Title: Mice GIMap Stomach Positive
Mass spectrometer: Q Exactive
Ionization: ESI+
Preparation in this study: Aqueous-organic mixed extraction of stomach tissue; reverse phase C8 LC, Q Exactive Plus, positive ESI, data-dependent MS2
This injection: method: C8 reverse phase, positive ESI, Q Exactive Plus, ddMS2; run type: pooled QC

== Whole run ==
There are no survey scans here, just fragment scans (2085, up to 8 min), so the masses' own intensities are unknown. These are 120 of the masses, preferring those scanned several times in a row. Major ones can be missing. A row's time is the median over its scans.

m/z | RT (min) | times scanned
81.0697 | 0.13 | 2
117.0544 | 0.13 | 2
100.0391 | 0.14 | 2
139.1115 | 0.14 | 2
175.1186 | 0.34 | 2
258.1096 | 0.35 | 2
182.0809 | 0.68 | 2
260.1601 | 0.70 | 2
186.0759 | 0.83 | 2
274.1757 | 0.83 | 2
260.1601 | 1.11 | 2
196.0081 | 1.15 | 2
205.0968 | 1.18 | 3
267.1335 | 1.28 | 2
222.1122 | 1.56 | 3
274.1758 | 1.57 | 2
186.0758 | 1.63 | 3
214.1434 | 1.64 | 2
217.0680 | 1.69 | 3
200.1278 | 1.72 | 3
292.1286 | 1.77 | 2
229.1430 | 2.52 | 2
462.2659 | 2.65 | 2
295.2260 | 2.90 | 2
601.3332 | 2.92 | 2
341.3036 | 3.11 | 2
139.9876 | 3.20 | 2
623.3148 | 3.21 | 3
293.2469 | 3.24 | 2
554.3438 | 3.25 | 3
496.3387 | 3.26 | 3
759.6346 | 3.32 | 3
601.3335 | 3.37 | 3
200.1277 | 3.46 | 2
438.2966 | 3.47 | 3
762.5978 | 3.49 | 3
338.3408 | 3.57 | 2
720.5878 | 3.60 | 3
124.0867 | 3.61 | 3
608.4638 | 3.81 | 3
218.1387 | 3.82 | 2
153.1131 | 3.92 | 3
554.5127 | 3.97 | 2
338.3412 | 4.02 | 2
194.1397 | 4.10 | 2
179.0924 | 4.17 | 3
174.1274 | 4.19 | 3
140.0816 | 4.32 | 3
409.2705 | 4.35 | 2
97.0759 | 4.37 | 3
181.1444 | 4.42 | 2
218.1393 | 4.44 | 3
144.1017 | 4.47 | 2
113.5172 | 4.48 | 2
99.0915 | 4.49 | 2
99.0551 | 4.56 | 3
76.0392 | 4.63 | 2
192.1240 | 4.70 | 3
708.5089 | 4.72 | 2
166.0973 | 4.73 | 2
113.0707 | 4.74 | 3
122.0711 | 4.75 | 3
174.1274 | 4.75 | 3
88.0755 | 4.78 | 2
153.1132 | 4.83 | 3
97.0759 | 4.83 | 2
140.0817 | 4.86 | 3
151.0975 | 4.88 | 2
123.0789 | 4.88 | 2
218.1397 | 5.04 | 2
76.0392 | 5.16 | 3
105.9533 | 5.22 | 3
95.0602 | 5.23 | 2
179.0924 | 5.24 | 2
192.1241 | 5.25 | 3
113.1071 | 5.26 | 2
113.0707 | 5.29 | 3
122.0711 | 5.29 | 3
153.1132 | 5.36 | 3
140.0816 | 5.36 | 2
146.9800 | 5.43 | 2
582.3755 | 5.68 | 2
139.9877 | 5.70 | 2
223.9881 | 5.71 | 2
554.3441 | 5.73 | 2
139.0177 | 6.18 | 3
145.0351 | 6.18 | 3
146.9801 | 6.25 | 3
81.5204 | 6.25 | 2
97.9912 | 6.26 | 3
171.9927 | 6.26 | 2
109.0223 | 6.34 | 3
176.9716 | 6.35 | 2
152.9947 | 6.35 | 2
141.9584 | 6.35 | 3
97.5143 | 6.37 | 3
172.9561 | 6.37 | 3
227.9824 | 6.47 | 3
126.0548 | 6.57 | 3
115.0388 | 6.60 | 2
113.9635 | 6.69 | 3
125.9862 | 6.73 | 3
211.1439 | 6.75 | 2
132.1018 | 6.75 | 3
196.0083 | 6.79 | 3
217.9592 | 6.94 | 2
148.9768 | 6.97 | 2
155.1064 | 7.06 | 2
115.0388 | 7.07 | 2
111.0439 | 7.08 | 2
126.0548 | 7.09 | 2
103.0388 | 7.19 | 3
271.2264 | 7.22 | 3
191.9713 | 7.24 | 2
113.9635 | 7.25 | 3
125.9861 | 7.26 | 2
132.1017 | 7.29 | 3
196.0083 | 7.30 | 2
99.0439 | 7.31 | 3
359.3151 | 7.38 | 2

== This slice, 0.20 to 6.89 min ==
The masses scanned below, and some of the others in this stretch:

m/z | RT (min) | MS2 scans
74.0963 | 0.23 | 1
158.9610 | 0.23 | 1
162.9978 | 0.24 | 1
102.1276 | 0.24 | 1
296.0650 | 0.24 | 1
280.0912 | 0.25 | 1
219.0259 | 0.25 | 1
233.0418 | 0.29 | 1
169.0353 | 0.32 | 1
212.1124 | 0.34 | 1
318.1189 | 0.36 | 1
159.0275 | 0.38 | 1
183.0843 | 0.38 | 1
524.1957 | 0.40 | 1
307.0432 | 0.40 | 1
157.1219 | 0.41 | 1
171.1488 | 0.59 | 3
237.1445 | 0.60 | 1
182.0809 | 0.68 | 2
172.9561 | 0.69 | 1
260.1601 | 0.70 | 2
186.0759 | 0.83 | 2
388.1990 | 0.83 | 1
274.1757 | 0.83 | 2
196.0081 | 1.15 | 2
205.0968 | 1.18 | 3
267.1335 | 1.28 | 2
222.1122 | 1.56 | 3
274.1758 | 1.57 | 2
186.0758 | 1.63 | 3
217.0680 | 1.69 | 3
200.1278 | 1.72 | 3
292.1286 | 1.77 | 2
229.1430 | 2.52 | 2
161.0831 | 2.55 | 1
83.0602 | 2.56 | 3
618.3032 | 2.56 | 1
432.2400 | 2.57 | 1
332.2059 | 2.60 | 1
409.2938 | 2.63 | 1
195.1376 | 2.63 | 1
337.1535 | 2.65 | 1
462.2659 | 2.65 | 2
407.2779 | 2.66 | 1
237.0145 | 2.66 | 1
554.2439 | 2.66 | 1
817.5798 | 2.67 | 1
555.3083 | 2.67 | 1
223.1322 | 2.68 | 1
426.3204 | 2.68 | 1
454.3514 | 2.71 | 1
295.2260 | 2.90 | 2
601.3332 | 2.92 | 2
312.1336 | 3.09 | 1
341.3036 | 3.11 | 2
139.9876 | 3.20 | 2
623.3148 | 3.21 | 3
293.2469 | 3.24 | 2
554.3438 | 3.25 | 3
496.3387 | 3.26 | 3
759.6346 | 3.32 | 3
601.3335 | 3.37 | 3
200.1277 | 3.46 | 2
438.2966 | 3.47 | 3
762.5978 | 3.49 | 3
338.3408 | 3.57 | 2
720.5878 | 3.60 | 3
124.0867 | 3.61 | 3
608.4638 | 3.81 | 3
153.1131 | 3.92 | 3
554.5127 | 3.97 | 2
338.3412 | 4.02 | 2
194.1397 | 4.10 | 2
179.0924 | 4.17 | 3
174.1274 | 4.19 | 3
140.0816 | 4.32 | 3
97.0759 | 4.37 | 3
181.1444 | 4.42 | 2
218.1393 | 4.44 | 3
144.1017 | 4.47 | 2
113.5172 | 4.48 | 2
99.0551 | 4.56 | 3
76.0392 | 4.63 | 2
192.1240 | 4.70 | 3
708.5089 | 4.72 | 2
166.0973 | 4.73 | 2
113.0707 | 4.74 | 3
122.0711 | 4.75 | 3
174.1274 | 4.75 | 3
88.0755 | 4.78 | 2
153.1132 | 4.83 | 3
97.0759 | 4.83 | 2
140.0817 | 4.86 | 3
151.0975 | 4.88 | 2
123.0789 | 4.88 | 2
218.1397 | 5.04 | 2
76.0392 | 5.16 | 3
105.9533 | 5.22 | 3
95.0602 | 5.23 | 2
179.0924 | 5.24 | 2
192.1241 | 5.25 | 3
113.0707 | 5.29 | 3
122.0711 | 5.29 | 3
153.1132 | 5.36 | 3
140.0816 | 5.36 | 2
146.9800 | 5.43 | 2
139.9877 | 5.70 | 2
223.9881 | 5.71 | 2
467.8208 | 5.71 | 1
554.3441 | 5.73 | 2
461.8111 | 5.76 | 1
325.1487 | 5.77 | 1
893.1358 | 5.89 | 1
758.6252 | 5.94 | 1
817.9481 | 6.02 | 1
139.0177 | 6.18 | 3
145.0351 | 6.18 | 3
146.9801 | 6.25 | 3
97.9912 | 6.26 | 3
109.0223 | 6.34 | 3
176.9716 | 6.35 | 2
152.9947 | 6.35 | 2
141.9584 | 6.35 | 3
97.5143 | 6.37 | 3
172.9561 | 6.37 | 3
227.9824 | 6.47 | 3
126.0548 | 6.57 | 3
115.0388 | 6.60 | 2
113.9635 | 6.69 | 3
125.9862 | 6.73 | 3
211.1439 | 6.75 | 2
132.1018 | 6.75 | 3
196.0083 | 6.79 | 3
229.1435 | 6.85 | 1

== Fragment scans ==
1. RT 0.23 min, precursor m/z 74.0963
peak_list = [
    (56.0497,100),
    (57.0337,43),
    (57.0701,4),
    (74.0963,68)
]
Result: Ion formula probably C4H12N+.

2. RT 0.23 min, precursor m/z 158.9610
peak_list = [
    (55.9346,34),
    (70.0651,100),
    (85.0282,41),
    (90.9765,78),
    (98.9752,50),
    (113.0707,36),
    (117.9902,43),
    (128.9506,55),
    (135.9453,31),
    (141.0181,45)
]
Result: Probably not a sample metabolite as such: iron adduct ion, FeC3H5NO3+. This scan alone may not settle the call. Estimated probability 0.95.

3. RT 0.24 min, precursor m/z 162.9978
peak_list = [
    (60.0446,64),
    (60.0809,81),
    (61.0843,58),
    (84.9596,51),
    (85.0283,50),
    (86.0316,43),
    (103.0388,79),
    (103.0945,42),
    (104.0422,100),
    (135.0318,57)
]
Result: Likely inorganic or metal-containing ion. This scan alone may not settle the call. Estimated probability 0.78.

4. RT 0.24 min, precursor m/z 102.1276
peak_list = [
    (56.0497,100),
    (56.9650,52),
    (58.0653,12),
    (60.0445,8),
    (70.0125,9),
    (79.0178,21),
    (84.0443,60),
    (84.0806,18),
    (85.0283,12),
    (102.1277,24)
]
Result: Ion C6H16N+, likely [M+H]+ of C6H15N; structure open.

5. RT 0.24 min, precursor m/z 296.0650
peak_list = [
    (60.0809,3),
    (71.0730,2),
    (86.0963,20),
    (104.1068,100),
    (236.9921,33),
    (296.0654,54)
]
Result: [M+K]+ of C8H20NO6P, probably Glycero-3-phosphocholine, C[N+](C)(C)CCOP(=O)([O-])OCC(O)CO. Estimated probability 0.87. Likely class: Glycerophospholipids.
Possible structures for C8H20NO6P [M+K]+ (probability): Glycero-3-phosphocholine, C[N+](C)(C)CCOP(=O)([O-])OCC(O)CO 87%; something else 13%
Assigned peaks: 296.0654: precursor; 236.9921: C5H11KO6P+ (C3H9N lost); 104.1068: C5H14NO+ choline; 86.0963: C5H12N+

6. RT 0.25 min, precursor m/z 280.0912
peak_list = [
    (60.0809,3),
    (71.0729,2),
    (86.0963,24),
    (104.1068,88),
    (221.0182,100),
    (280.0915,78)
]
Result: Elutes with scan 5, and the two masses fit one molecule, C8H20NO6P, as [M+K]+ there and [M+Na]+ here. [M+Na]+ of Glycero-3-phosphocholine (C8H20NO6P); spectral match. OC(CO)COP(=O)([O-])OCC[N+](C)(C)C. Class: Lipids and lipid-like molecules > Glycerophospholipids.
Assigned peaks: 280.0915: precursor; 221.0182: C5H11NaO6P+ (C3H9N lost); 104.1068: C5H14NO+ choline; 86.0963: C5H12N+; 60.0809: C3H10N+ protonated trimethylamine

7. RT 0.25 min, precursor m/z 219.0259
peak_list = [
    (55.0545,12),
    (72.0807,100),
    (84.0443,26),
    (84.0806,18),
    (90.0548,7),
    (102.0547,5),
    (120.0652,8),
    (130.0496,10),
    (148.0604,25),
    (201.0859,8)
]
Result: Fragments with one fitting formula: 130.0496 C5H8NO3+, 102.0547 C4H8NO2+, 90.0548 C3H8NO2+, 84.0443 C4H6NO+.

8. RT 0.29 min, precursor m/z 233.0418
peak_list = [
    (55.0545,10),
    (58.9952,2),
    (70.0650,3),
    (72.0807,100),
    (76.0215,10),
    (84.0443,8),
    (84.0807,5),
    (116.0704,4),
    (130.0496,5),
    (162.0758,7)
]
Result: Ion formula probably C7H14KO6+. This ion alone may not settle the call. Much of the strong signal is not assigned to this ion.

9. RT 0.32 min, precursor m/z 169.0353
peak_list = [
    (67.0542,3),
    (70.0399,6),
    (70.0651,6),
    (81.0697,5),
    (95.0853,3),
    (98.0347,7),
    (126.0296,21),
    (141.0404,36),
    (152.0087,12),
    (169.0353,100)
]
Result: [M+H]+ of C5H4N4O3, probably Uric acid, O=c1[nH]c(=O)c2[nH]c(O)nc2[nH]1. Estimated probability 0.81.
Possible structures for C5H4N4O3 [M+H]+ (probability): Uric acid, O=c1[nH]c(=O)c2[nH]c(O)nc2[nH]1 81%; 2,4-dihydro-1H-pyrazolo[4,3-d]pyrimidine-3,5,7-trione, O=c1[nH]c(=O)c2[nH][nH]c(=O)c2[nH]1 4%; 3-hydroxy-7,9-dihydropurine-2,8-dione, O=c1[nH]c2cnc(=O)n(O)c2[nH]1 4%; something else 11%
Assigned peaks: 169.0353: precursor; 141.0404: C4H5N4O2+ (CO lost); 126.0296: C4H4N3O2+ (HNCO lost); 98.0347: C3H4N3O+ (C2HNO2 lost)

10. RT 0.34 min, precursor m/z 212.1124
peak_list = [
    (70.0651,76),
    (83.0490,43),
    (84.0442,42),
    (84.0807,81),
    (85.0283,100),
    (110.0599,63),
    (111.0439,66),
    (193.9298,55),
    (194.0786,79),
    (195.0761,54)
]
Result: Ranked ion formulas (unconfirmed): C7H18NO6+, score 0.77. Under C7H18NO6+: fragments: 111.0439 C6H7O2+, 85.0283 C4H5O2+, 83.0490 C5H7O+.

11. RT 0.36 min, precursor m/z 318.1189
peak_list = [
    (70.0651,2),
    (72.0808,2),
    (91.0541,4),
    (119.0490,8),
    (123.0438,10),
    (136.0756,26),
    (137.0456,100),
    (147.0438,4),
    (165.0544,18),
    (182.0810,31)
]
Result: Ranked ion formulas (unconfirmed): C14H16N5O4+, score 0.86; C14H24NO3S2+, score 0.14. Top candidate: [M+H]+ of C14H15N5O4. Under C14H16N5O4+: peaks explained: 182.0810 C9H12NO3+, 165.0544 C9H9O3+, 147.0438 C9H7O2+, 137.0456 C5H5N4O+, 136.0756 C8H10NO+, 123.0438 C7H7O2+, 119.0490 C8H7O+.

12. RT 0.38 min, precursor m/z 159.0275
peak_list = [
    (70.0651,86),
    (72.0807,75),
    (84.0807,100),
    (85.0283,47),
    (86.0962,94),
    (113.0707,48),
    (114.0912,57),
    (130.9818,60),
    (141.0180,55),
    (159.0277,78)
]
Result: Precursor loses H2O to 141.0180, C2H2O3 to 85.0283. Fragments with one fitting formula: 141.0180 C6H5O4+, 85.0283 C4H5O2+.

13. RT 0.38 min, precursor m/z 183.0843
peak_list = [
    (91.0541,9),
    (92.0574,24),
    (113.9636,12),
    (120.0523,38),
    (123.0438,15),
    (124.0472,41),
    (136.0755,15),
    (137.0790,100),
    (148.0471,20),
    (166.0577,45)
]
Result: Composition C9H12NO3+; not identified further. What was isolated is the M+1 isotope of that ion.

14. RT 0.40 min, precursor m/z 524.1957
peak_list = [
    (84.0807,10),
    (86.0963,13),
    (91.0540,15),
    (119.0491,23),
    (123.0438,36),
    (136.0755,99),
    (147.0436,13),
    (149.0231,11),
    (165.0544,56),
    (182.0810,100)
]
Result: Fragments with one fitting formula: 136.0755 C8H10NO+, 123.0438 C7H7O2+, 91.0540 C7H7+, 86.0963 C5H12N+, 84.0807 C5H10N+.

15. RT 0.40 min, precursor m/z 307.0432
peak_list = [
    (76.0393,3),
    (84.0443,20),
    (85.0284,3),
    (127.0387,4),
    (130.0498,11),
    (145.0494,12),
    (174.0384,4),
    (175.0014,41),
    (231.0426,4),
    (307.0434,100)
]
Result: [M+K]+ of C10H12N4O5, probably Inosine, O=c1nc[nH]c2c1ncn2C1OC(CO)C(O)C1O. This ion alone may not settle the call. Estimated probability 0.77.
Assigned peaks: 307.0434: precursor; 175.0014: C5H4KN4O+; 145.0494: C6H9O4+; 130.0498: C5H8NO3+; 85.0284: C4H5O2+; 84.0443: C4H6NO+; 76.0393: C2H6NO2+

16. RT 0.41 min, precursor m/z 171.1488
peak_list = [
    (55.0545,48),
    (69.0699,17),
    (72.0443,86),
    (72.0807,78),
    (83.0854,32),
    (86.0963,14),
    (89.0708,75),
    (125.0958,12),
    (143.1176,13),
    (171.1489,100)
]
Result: Ion C9H19N2O+, likely [M+H]+ of C9H18N2O; structure open. Estimated probability 0.87.
Possible structures for C9H18N2O [M+H]+ (probability): 3-Cyclohexyl-1,1-dimethylurea, CN(C)C(=O)NC1CCCCC1 15%; [(E)-hex-2-enyl] N,N-dimethylcarbamimidate, CCCC=CCOC(=N)N(C)C 4%; something else 81%
Assigned peaks: 171.1489: precursor; 143.1176: C7H15N2O+ (C2H4 lost); 125.0958: C8H13O+ (CH6N2 lost); 89.0708: C3H9N2O+ (C6H10 lost); 86.0963: C5H12N+ (C4H7NO lost); 83.0854: C6H11+ (C3H8N2O lost); 72.0807: C4H10N+ (C5H9NO lost); 72.0443: C3H6NO+ (C6H13N lost); 69.0699: C5H9+; 55.0545: C4H7+

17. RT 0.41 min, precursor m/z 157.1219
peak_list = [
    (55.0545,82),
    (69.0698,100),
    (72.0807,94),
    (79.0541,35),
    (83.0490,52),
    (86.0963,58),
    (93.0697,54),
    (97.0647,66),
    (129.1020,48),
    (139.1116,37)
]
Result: Precursor loses H2O to 139.1116. Fragments with one fitting formula: 139.1116 C9H15O+, 129.1020 C6H13N2O+, 97.0647 C6H9O+, 86.0963 C5H12N+, 83.0490 C5H7O+, 69.0698 C5H9+, 55.0545 C4H7+.

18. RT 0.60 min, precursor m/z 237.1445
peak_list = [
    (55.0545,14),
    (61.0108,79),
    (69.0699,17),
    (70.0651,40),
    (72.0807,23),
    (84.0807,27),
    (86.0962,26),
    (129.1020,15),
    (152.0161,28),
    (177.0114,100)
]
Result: Ion formula probably C9H21N2O5+. This ion alone may not settle the call.

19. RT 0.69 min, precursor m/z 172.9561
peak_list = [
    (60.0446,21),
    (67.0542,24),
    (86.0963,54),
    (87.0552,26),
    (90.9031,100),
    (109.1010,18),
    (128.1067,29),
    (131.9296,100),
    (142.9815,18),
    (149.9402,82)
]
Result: Probably not a sample metabolite as such: iron adduct ion, FeC4H6N2Cl+. Estimated probability 0.86.

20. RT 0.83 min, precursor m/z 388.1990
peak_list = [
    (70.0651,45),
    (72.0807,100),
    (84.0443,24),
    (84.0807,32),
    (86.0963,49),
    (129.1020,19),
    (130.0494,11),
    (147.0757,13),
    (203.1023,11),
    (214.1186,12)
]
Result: Fragments with one fitting formula: 147.0757 C5H11N2O3+, 130.0494 C5H8NO3+, 129.1020 C6H13N2O+, 86.0963 C5H12N+, 84.0807 C5H10N+, 84.0443 C4H6NO+, 72.0807 C4H10N+, 70.0651 C4H8N+.

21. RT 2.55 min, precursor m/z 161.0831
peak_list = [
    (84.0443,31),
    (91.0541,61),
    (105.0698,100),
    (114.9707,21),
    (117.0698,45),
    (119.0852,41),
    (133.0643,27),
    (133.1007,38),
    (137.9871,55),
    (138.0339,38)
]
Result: Fragments with one fitting formula: 119.0852 C9H11+, 117.0698 C9H9+, 105.0698 C8H9+, 91.0541 C7H7+.

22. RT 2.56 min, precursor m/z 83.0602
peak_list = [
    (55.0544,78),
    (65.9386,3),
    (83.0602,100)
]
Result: Composition C4H7N2+; not identified further. This scan alone may not settle the call.

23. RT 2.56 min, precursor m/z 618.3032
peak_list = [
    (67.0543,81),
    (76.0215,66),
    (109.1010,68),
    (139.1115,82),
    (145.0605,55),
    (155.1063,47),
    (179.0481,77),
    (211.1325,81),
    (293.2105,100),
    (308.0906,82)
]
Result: Ion formula probably C28H48N3O10S+. This ion alone may not settle the call. Estimated probability 0.64.
Assigned peaks: 293.2105: C18H29O3+; 211.1325: C12H19O3+; 155.1063: C9H15O2+; 145.0605: C5H9N2O3+; 139.1115: C9H15O+; 109.1010: C8H13+; 76.0215: C2H6NS+; 67.0543: C5H7+

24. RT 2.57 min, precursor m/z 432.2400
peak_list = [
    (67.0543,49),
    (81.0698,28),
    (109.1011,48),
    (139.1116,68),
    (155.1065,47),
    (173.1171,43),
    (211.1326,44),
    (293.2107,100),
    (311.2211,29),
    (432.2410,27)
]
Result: Ion formula probably C21H38NO6S+. This ion alone may not settle the call. Estimated probability 0.85.
Assigned peaks: 432.2410: precursor; 311.2211: C18H31O4+; 293.2107: C18H29O3+; 211.1326: C12H19O3+; 173.1171: C9H17O3+; 155.1065: C9H15O2+; 139.1116: C9H15O+; 109.1011: C8H13+; 81.0698: C6H9+; 67.0543: C5H7+

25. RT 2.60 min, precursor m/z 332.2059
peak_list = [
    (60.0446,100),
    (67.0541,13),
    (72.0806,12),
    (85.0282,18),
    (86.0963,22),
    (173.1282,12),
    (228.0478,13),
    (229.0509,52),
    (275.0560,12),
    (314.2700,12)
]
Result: Fragments with one fitting formula: 173.1282 C8H17N2O2+, 86.0963 C5H12N+, 85.0282 C4H5O2+, 72.0806 C4H10N+, 67.0541 C5H7+, 60.0446 C2H6NO+.

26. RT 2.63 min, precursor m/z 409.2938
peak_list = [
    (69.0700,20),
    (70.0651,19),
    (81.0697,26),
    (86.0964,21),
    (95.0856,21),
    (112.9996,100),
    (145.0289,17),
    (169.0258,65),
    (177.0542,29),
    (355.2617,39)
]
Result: Precursor loses 3 H2O to 355.2617. Fragments with one fitting formula: 95.0856 C7H11+, 86.0964 C5H12N+, 81.0697 C6H9+, 70.0651 C4H8N+, 69.0700 C5H9+.

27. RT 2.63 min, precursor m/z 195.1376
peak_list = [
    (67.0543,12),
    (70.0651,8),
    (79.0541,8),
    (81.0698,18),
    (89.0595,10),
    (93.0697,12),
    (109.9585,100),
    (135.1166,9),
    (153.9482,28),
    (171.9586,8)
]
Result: Composition C12H19O2+; not identified further. Much of the strong signal is not assigned to this ion.

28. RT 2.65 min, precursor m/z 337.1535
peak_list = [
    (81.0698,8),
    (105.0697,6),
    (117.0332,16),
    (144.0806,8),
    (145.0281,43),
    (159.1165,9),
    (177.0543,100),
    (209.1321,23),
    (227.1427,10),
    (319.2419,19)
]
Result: Tentatively COc1cc(C=CC(=O)NCCc2c[nH]c3ccccc23)ccc1O (C20H20N2O3, [M+H]+). Estimated probability 0.56.
Possible structures for C20H20N2O3 [M+H]+ (probability): COc1cc(C=CC(=O)NCCc2c[nH]c3ccccc23)ccc1O 56%; something else 44%
Assigned peaks: 227.1427: C16H19O+; 209.1321: C16H17+; 177.0543: C10H9O3+; 159.1165: C12H15+; 145.0281: C9H5O2+; 144.0806: C10H10N+; 117.0332: C8H5O+; 105.0697: C8H9+; 81.0698: C6H9+

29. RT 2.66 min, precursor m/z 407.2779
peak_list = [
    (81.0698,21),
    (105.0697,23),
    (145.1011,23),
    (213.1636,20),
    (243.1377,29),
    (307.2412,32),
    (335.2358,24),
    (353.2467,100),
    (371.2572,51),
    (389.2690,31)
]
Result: Precursor loses 2 H2O to 371.2572, 3 H2O to 353.2467. Fragments with one fitting formula: 145.1011 C11H13+, 105.0697 C8H9+, 81.0698 C6H9+.

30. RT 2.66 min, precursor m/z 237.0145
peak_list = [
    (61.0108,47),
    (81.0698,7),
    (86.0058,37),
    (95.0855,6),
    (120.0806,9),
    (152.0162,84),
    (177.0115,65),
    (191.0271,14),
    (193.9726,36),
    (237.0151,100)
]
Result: Tentatively 2-(4,5-dihydro-1,3-thiazol-2-yl)-1,3-benzothiazol-6-ol, Oc1ccc2nc(C3=NCCS3)sc2c1 (C10H8N2OS2, [M+H]+). Estimated probability 0.52. Likely class: Benzothiazoles.
Possible structures for C10H8N2OS2 [M+H]+ (probability): 2-(4,5-dihydro-1,3-thiazol-2-yl)-1,3-benzothiazol-6-ol, Oc1ccc2nc(C3=NCCS3)sc2c1 52%; 2-(4,5-dihydro-1,3-thiazol-2-yl)-1,2-benzothiazol-3-one, O=c1c2ccccc2sn1C1=NCCS1 4%; 2-(4,5-dihydro-1,3-thiazol-2-yl)-1,3-benzothiazol-4-ol, Oc1cccc2sc(C3=NCCS3)nc12 4%; something else 40%
Assigned peaks: 237.0151: precursor; 191.0271: C9H7N2OS+ (CH2S lost); 177.0115: C8H5N2OS+ (C2H4S lost); 152.0162: C7H6NOS+ (C3H3NS lost); 86.0058: C3H4NS+; 61.0108: C2H5S+

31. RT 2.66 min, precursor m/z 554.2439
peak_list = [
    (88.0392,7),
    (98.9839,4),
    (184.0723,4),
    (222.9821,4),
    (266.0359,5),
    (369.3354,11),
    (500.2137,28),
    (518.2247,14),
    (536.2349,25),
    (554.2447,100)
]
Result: Ranked ion formulas (unconfirmed): C27H41ClN3O5S+, score 0.14. Precursor loses 3 H2O to 500.2137. Fragments with one fitting formula: 88.0392 C3H6NO2+.

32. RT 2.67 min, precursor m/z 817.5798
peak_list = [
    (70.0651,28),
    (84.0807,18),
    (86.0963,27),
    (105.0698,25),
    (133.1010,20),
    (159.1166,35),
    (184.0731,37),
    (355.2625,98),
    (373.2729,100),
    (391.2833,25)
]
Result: Fragments with one fitting formula: 159.1166 C12H15+, 133.1010 C10H13+, 105.0698 C8H9+, 86.0963 C5H12N+, 84.0807 C5H10N+, 70.0651 C4H8N+.

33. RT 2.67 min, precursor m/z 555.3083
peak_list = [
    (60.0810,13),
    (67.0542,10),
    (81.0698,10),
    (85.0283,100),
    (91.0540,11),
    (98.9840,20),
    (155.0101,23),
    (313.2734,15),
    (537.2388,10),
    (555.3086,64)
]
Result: Fragments with one fitting formula: 91.0540 C7H7+, 85.0283 C4H5O2+, 81.0698 C6H9+, 67.0542 C5H7+, 60.0810 C3H10N+.

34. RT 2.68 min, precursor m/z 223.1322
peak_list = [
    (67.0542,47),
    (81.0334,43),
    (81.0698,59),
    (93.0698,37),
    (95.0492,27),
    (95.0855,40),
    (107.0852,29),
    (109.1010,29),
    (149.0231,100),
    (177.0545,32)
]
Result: Composition C13H19O3+; not identified further. Estimated probability 1.00.
Assigned peaks: 109.1010: C8H13+; 107.0852: C8H11+; 95.0855: C7H11+; 95.0492: C6H7O+; 93.0698: C7H9+; 81.0698: C6H9+; 81.0334: C5H5O+; 67.0542: C5H7+

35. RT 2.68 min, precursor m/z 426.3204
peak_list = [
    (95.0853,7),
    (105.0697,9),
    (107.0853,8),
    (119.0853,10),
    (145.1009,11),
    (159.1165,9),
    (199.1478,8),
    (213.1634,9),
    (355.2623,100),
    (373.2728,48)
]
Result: cholic acid, C24H40O5, [M+NH4]+, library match (level 2). SMILES CC(CCC(=O)O)C1CCC2C3C(O)CC4CC(O)CCC4(C)C3CC(O)C12C. (Lipids and lipid-like molecules > Steroids and steroid derivatives).
Assigned peaks: 373.2728: C24H37O3+ (2 H2O + NH3 lost); 355.2623: C24H35O2+; 213.1634: C16H21+; 199.1478: C15H19+; 159.1165: C12H15+; 145.1009: C11H13+; 119.0853: C9H11+; 107.0853: C8H11+; 105.0697: C8H9+; 95.0853: C7H11+

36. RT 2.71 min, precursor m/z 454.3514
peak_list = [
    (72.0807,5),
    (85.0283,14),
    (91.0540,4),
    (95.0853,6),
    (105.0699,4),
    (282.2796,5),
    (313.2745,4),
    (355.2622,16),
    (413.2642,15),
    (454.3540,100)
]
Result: Fragments with one fitting formula: 105.0699 C8H9+, 95.0853 C7H11+, 91.0540 C7H7+, 85.0283 C4H5O2+, 72.0807 C4H10N+.

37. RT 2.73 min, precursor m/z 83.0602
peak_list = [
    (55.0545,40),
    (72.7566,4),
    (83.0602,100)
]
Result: Composition C4H7N2+; not identified further. This scan alone may not settle the call.

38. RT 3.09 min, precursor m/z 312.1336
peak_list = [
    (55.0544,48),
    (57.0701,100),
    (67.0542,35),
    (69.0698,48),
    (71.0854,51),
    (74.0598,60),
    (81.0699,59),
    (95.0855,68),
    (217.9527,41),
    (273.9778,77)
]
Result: Ion formula probably C17H18N3O3+. Estimated probability 0.57.
Assigned peaks: 95.0855: C7H11+; 81.0699: C6H9+; 74.0598: C3H8NO+; 71.0854: C5H11+; 69.0698: C5H9+; 67.0542: C5H7+; 57.0701: C4H9+; 55.0544: C4H7+

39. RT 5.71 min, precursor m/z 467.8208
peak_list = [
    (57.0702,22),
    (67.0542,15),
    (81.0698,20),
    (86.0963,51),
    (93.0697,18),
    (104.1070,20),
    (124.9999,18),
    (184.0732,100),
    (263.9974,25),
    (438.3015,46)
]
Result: Fragments with one fitting formula: 104.1070 C5H14NO+, 93.0697 C7H9+, 86.0963 C5H12N+, 81.0698 C6H9+, 67.0542 C5H7+, 57.0702 C4H9+.

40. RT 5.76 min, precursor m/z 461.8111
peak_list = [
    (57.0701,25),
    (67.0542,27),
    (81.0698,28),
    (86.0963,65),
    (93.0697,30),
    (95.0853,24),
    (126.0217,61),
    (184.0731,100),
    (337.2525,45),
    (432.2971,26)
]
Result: Fragments with one fitting formula: 95.0853 C7H11+, 93.0697 C7H9+, 86.0963 C5H12N+, 81.0698 C6H9+, 67.0542 C5H7+, 57.0701 C4H9+.

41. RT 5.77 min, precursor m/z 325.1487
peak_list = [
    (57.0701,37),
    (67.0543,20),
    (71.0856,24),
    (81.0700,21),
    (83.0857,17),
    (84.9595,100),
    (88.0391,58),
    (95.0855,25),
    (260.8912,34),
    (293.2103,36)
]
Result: Fragments with one fitting formula: 95.0855 C7H11+, 88.0391 C3H6NO2+, 83.0857 C6H11+, 81.0700 C6H9+, 71.0856 C5H11+, 67.0543 C5H7+, 57.0701 C4H9+.

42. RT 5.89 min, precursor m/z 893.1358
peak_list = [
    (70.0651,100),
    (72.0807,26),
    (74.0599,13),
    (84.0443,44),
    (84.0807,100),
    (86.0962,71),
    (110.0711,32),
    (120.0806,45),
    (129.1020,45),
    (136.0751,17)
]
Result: Fragments with one fitting formula: 136.0751 C8H10NO+, 129.1020 C6H13N2O+, 120.0806 C8H10N+, 110.0711 C5H8N3+, 86.0962 C5H12N+, 84.0807 C5H10N+, 84.0443 C4H6NO+, 74.0599 C3H8NO+, 72.0807 C4H10N+, 70.0651 C4H8N+.

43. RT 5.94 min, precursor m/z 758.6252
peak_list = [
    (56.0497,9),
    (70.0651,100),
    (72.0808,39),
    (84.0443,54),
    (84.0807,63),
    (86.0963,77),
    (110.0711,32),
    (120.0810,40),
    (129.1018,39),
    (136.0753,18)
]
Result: Ion formula probably C43H86N2O6P+. What was isolated is the M+1 isotope of that ion. Estimated probability 0.53.

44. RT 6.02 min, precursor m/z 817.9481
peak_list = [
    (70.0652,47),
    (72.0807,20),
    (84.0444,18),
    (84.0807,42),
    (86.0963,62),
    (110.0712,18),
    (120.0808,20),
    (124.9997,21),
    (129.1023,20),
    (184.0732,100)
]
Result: Fragments with one fitting formula: 129.1023 C6H13N2O+, 120.0808 C8H10N+, 110.0712 C5H8N3+, 86.0963 C5H12N+, 84.0807 C5H10N+, 84.0444 C4H6NO+, 72.0807 C4H10N+, 70.0652 C4H8N+.

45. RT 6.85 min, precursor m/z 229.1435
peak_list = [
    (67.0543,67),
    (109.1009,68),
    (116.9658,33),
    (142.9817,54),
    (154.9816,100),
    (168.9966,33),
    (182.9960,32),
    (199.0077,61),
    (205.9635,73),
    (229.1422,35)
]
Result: Fragments with one fitting formula: 109.1009 C8H13+, 67.0543 C5H7+.

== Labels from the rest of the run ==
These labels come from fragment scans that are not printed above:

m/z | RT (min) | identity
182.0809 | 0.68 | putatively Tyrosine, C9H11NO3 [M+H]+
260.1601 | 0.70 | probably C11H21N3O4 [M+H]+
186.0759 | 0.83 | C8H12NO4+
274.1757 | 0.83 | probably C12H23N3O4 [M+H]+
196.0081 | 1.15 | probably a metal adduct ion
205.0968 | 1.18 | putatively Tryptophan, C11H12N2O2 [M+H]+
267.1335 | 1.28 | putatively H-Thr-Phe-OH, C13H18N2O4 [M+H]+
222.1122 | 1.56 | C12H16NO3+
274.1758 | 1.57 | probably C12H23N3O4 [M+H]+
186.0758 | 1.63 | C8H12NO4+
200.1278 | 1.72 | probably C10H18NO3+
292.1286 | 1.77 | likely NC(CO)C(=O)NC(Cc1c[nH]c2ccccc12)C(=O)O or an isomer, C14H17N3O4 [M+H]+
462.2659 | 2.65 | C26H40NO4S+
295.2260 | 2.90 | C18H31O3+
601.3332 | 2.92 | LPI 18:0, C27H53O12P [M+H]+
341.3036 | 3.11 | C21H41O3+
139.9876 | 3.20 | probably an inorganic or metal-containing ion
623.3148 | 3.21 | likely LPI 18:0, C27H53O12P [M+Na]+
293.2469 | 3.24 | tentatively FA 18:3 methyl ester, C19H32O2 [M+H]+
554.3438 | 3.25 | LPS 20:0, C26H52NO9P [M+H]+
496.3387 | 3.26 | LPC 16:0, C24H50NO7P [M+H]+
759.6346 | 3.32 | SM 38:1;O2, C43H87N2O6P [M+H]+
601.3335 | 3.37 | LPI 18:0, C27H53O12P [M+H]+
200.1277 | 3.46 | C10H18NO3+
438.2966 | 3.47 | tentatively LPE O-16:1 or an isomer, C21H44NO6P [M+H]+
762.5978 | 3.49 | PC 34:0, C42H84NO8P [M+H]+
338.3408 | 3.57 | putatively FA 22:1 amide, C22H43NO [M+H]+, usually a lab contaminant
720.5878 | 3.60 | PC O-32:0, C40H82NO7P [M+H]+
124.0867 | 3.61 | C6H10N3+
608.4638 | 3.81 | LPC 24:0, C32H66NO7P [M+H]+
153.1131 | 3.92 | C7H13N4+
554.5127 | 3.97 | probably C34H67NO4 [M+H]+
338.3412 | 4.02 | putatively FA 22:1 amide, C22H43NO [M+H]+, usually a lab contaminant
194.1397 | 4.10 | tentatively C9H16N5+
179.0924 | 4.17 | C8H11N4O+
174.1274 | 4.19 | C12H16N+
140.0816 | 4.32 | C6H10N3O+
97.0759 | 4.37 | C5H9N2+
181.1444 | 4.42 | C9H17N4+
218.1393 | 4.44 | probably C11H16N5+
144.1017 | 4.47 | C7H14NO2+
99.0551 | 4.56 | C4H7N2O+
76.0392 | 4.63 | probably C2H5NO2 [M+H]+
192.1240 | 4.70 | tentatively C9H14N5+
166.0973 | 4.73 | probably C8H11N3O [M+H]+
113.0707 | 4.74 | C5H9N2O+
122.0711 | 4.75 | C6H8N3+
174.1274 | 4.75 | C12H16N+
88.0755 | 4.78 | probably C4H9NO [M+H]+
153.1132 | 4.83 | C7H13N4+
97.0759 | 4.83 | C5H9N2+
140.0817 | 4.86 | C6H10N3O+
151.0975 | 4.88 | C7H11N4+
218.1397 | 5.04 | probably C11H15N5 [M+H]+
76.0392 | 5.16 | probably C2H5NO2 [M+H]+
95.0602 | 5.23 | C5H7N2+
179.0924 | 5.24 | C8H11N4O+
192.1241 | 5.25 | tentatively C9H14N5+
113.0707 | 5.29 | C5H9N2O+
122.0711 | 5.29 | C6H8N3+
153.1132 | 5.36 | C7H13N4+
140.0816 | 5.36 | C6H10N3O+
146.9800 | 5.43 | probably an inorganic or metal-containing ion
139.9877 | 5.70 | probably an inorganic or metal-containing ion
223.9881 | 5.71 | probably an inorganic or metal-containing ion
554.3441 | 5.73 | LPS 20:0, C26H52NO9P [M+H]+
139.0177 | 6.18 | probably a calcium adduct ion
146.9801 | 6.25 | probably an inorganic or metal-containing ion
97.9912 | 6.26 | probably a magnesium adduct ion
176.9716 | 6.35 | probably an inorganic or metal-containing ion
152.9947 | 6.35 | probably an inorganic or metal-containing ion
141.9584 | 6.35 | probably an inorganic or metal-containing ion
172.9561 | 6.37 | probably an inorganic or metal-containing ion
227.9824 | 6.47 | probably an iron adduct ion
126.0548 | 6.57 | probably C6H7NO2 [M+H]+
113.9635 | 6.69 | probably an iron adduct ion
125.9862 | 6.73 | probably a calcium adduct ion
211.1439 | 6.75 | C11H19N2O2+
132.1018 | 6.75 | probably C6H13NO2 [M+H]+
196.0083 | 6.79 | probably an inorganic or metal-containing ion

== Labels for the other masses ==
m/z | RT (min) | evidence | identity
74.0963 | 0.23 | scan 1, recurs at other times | tentatively C4H12N+ (perhaps background, or a peak's tail)
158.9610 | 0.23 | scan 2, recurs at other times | probably an iron adduct ion (perhaps background, or a peak's tail)
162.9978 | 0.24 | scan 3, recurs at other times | probably an inorganic or metal-containing ion (perhaps background, or a peak's tail)
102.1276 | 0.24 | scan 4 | probably C6H15N [M+H]+
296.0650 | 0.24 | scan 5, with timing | probably [M+K]+ of the molecule that gives 280.0912 (putatively Glycero-3-phosphocholine)
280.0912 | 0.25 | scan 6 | putatively Glycero-3-phosphocholine, C8H20NO6P [M+Na]+
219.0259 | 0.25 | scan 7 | not assigned
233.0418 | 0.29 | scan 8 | tentatively C7H14KO6+ (the spectrum may be mixed)
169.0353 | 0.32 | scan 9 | likely Uric acid, C5H4N4O3 [M+H]+
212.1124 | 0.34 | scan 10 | not assigned
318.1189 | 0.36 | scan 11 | not assigned
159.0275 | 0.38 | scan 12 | not assigned
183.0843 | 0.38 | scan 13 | perhaps an isotope peak of C9H12NO3+
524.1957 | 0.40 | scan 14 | not assigned
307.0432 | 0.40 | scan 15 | likely Inosine, C10H12N4O5 [M+K]+
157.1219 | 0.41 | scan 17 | not assigned
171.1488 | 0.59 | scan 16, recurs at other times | probably C9H18N2O [M+H]+ (perhaps background, or a peak's tail)
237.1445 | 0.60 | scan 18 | tentatively C9H21N2O5+
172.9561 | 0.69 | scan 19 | probably an iron adduct ion
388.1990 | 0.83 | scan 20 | not assigned
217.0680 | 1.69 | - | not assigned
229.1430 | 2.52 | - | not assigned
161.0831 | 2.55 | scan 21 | not assigned
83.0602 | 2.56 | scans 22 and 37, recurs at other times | probably C4H7N2+ (perhaps background, or a peak's tail)
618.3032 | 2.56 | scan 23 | tentatively C28H48N3O10S+
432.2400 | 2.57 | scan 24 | tentatively C21H38NO6S+
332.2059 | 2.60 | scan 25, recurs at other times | not assigned (perhaps background, or a peak's tail)
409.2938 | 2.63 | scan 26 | not assigned
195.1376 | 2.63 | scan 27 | probably C12H19O2+ (the spectrum may be mixed)
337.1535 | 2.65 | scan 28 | tentatively COc1cc(C=CC(=O)NCCc2c[nH]c3ccccc23)ccc1O, C20H20N2O3 [M+H]+
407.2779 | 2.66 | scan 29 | not assigned
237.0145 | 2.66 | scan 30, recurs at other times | tentatively 2-(4,5-dihydro-1,3-thiazol-2-yl)-1,3-benzothiazol-6-ol, C10H8N2OS2 [M+H]+ (perhaps background, or a peak's tail)
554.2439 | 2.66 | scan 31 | not assigned
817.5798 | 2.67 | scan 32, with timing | probably [2M+H]+ of the molecule that gives 426.3204 (putatively cholic acid)
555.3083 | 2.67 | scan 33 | not assigned
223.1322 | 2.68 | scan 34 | C13H19O3+
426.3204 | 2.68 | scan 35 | putatively cholic acid, C24H40O5 [M+NH4]+
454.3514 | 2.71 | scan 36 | not assigned
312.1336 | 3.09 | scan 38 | tentatively C17H18N3O3+
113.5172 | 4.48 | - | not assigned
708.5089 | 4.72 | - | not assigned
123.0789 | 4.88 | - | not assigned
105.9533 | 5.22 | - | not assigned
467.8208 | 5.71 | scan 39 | not assigned
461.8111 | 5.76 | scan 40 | not assigned
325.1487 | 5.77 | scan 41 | not assigned
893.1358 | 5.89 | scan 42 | not assigned
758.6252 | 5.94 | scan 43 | perhaps an isotope peak of C43H86N2O6P+
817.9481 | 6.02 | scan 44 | not assigned
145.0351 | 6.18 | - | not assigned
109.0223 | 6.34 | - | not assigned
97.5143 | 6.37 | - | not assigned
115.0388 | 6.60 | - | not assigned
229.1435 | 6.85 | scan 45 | not assigned

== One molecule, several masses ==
- At 0.25 min, 2 masses probably come from one molecule, putatively Glycero-3-phosphocholine (C8H20NO6P): 280.0912 [M+Na]+ and 296.0650 [M+K]+.
- At 2.68 min, 2 masses probably come from one molecule, putatively cholic acid (C24H40O5): 426.3204 [M+NH4]+ and 817.5798 [2M+H]+.